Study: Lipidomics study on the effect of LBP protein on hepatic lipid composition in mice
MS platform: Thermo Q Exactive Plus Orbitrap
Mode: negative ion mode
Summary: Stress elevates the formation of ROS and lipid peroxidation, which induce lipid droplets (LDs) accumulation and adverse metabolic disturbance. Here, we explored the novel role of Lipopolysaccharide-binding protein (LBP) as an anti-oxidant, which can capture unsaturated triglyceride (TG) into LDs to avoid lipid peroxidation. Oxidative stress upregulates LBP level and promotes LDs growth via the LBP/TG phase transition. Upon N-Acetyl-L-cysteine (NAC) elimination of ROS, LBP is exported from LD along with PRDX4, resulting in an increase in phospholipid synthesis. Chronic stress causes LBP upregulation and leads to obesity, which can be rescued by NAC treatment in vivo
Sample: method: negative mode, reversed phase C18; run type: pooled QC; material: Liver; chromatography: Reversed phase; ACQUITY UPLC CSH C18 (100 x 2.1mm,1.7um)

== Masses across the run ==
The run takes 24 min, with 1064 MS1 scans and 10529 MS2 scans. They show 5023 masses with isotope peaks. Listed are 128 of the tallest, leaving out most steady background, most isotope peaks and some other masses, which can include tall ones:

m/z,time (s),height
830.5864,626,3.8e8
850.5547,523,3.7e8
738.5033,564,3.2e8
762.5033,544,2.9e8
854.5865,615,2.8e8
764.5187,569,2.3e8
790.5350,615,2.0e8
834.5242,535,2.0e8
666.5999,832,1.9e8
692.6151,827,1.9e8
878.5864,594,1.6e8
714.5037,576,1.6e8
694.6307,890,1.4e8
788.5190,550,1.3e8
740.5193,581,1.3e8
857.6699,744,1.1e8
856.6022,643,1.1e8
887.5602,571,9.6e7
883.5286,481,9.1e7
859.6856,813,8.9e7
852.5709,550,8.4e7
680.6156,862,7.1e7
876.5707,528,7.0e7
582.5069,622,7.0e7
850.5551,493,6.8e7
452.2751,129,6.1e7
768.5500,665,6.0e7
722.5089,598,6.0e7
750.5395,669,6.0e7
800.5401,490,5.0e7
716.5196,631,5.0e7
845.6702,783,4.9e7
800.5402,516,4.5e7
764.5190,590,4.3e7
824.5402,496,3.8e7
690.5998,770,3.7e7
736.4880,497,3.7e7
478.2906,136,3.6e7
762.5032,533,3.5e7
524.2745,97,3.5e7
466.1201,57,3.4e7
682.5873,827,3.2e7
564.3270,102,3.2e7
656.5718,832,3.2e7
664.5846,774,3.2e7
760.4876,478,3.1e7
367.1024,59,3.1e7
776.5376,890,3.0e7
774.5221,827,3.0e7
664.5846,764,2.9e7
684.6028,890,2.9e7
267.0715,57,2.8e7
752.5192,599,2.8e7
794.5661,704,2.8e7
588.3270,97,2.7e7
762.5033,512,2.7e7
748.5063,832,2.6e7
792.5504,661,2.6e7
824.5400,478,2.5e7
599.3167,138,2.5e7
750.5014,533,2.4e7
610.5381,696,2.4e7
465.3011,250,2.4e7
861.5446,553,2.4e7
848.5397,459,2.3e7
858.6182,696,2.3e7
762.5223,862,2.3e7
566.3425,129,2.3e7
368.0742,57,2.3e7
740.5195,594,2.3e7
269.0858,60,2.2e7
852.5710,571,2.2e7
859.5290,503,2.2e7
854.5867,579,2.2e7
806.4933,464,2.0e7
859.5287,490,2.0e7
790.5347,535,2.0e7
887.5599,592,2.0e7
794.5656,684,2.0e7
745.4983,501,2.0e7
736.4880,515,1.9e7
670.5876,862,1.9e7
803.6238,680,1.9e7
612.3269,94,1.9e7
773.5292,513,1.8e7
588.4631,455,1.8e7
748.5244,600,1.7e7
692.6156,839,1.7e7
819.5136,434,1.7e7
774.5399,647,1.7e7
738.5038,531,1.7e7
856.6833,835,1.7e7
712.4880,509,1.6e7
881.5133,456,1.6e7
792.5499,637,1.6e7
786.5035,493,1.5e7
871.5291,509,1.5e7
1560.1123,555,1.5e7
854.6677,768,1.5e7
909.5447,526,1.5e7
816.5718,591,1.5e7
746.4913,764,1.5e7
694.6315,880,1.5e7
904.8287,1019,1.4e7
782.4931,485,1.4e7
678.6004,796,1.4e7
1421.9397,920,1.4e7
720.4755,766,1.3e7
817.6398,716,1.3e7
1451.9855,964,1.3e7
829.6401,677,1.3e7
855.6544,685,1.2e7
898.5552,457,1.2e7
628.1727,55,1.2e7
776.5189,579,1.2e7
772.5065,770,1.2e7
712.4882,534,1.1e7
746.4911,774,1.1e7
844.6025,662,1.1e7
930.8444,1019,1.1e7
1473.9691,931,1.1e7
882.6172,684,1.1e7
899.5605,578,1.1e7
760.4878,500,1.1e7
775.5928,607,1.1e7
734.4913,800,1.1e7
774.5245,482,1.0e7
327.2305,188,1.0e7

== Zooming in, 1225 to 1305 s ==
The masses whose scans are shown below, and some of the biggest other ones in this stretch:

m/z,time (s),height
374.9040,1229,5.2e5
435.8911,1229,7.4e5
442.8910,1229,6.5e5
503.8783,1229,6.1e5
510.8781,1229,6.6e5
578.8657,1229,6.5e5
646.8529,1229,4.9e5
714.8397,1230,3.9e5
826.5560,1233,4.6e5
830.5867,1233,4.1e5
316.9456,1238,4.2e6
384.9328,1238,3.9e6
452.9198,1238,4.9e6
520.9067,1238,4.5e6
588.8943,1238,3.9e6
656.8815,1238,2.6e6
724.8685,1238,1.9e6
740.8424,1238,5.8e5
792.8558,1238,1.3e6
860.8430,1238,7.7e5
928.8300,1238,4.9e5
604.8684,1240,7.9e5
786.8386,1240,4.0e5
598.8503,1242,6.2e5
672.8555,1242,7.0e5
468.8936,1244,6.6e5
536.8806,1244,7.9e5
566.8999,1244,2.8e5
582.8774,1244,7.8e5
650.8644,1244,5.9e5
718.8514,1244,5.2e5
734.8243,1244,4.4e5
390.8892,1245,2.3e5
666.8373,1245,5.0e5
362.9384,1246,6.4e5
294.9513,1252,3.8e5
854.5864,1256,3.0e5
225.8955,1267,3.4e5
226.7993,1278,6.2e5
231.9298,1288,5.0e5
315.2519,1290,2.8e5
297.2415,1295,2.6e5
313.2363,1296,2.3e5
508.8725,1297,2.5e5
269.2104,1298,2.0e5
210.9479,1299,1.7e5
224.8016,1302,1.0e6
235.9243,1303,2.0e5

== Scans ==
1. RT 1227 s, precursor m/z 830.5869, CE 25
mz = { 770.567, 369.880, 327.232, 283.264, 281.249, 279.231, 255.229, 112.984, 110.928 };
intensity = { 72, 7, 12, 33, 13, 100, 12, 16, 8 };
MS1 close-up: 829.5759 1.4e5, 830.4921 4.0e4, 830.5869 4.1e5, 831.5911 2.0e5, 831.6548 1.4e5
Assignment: Likely formula C43H82NO8P ([M+CH3COO]-, ion C45H85NO10P-). Estimated probability 0.75. Class: Glycerophospholipids. A better scan would help confirm this.
Annotated peaks: 279.231: C18H31O2-; 770.567: C43H81NO8P- (C2H4O2 lost)

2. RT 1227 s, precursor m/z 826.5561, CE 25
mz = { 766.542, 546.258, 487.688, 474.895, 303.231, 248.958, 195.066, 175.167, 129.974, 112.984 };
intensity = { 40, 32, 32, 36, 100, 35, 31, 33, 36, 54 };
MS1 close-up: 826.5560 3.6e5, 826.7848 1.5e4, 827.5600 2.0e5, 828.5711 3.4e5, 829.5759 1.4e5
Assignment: Best ion formula, uncertain: C45H81NO10P-.

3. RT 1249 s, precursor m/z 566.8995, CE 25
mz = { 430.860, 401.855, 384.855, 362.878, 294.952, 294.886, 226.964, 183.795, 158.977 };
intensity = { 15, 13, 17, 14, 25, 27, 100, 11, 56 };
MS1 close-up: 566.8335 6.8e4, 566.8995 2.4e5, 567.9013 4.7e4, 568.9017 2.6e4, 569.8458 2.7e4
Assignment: Likely inorganic or metal-containing ion. Estimated probability 0.80.

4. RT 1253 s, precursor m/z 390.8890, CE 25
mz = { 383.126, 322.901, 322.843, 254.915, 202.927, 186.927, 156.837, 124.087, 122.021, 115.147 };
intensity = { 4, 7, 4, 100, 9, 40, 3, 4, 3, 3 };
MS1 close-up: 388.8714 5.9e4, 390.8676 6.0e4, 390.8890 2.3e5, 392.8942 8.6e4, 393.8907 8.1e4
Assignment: Likely inorganic or metal-containing ion. Estimated probability 0.80.

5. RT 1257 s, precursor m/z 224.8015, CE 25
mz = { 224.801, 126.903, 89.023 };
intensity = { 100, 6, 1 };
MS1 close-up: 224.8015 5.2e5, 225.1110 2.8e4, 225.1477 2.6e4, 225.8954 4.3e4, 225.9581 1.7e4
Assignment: Likely inorganic or metal-containing ion. A better scan would help confirm this. Estimated probability 0.78.

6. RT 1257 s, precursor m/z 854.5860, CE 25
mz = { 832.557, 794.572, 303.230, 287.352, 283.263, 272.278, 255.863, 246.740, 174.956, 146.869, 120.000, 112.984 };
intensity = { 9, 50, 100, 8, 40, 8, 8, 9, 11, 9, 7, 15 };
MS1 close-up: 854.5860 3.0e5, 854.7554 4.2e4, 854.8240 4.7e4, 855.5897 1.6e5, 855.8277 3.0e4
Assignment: Likely formula C46H84NO8P ([M+HCOO]-, ion C47H85NO10P-).

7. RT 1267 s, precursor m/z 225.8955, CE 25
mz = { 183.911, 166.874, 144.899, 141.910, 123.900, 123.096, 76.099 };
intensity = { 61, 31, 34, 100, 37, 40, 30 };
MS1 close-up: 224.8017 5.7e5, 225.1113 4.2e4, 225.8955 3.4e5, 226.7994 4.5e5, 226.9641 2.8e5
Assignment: Likely inorganic or metal-containing ion. Estimated probability 0.65.

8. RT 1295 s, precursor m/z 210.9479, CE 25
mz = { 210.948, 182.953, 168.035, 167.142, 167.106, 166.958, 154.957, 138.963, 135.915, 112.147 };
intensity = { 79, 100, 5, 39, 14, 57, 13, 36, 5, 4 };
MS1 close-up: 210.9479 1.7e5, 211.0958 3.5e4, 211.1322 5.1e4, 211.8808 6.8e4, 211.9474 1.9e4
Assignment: Likely inorganic or metal-containing ion. Estimated probability 0.80.

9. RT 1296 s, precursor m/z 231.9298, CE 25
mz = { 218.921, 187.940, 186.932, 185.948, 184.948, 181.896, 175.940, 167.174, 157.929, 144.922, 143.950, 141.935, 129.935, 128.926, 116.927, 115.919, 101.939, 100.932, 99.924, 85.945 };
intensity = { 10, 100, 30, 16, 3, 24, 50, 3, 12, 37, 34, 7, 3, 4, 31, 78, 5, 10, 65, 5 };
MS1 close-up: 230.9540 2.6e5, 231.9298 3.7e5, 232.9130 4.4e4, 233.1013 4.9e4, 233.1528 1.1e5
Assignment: Likely inorganic or metal-containing ion. Estimated probability 0.80.

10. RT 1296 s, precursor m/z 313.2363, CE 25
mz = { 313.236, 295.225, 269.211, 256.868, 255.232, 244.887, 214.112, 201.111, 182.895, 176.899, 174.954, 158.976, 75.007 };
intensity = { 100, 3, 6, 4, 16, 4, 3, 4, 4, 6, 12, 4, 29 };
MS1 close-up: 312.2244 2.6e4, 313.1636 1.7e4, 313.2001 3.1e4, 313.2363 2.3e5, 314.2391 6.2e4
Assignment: Likely formula C18H34O4 ([M-H]-, ion C18H33O4-).

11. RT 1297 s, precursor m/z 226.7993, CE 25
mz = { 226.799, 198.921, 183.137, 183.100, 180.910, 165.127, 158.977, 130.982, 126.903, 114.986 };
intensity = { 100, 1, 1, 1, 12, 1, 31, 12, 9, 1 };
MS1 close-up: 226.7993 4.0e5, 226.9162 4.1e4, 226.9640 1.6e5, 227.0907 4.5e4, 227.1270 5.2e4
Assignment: Likely inorganic or metal-containing ion. Estimated probability 0.80.

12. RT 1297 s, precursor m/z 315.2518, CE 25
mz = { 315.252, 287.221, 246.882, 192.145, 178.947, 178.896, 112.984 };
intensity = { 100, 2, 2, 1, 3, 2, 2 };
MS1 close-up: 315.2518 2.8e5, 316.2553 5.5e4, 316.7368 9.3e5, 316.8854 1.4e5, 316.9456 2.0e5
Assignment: Best ion formula, uncertain: C18H35O4-. A better scan would help confirm this.

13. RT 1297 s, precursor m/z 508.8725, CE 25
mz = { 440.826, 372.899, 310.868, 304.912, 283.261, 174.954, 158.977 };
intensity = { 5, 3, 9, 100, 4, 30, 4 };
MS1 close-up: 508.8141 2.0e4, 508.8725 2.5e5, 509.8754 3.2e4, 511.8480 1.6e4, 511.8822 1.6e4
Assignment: Likely inorganic or metal-containing ion. Estimated probability 0.80.

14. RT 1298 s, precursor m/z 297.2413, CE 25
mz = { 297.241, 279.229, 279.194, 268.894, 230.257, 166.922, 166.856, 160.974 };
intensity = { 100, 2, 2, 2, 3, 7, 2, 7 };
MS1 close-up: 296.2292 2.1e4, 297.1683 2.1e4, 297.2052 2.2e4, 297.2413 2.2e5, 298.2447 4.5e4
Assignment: Composition C18H33O3-; not identified further. A better scan would help confirm this.

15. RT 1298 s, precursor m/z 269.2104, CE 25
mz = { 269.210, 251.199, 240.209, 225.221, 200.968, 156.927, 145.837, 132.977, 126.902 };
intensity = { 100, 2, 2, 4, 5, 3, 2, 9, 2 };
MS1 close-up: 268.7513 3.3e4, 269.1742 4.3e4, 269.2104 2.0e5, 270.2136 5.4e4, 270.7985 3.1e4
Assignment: Best ion formula, uncertain: C16H29O3-. A better scan would help confirm this.

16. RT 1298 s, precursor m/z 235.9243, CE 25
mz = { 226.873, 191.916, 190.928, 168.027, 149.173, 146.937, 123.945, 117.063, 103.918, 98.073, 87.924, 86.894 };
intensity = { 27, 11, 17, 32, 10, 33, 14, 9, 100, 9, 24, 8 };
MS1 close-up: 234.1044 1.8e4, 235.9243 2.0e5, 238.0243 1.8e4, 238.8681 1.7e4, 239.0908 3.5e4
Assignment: Likely inorganic or metal-containing ion. Estimated probability 0.80.

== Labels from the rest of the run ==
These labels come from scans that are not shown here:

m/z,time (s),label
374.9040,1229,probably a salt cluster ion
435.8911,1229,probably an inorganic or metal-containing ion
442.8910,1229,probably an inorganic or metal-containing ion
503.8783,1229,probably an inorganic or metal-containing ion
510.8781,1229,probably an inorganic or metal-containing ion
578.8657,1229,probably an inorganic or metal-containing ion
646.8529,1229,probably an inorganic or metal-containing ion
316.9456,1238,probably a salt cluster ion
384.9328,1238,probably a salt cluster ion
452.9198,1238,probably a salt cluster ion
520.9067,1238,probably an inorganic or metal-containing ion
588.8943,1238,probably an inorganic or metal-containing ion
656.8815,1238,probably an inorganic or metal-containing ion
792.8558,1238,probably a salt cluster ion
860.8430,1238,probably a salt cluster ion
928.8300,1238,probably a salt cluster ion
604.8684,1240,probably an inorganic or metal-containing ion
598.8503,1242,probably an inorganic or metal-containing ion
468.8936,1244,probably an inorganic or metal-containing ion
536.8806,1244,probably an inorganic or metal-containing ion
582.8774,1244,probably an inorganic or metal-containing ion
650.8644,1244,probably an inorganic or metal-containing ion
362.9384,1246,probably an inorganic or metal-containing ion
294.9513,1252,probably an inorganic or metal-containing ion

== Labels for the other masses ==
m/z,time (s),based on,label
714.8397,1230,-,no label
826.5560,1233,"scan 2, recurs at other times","tentatively C45H81NO10P- (perhaps background, or a peak's tail)"
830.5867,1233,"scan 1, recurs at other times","probably C43H82NO8P [M+CH3COO]- (perhaps background, or a peak's tail)"
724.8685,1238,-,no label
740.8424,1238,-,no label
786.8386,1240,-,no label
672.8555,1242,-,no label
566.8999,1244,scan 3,probably an inorganic or metal-containing ion
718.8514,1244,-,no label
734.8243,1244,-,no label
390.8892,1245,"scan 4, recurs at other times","probably an inorganic or metal-containing ion (perhaps background, or a peak's tail)"
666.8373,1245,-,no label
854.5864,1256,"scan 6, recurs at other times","probably C46H84NO8P [M+HCOO]- (perhaps background, or a peak's tail)"
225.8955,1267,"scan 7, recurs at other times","probably an inorganic or metal-containing ion (perhaps background, or a peak's tail)"
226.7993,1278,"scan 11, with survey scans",probably an isotope peak of 224.8016
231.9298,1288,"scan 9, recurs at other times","probably an inorganic or metal-containing ion (perhaps background, or a peak's tail)"
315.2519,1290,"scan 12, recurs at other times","tentatively C18H35O4- (perhaps background, or a peak's tail)"
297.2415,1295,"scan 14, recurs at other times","probably C18H33O3- (perhaps background, or a peak's tail)"
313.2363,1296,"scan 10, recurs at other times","probably C18H34O4 [M-H]- (perhaps background, or a peak's tail)"
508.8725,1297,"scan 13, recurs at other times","probably an inorganic or metal-containing ion (perhaps background, or a peak's tail)"
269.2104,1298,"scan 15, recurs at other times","tentatively C16H29O3- (perhaps background, or a peak's tail)"
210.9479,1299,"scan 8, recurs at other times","probably an inorganic or metal-containing ion (perhaps background, or a peak's tail)"
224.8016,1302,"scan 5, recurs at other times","probably an inorganic or metal-containing ion (perhaps background, or a peak's tail)"
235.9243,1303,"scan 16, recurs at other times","probably an inorganic or metal-containing ion (perhaps background, or a peak's tail)"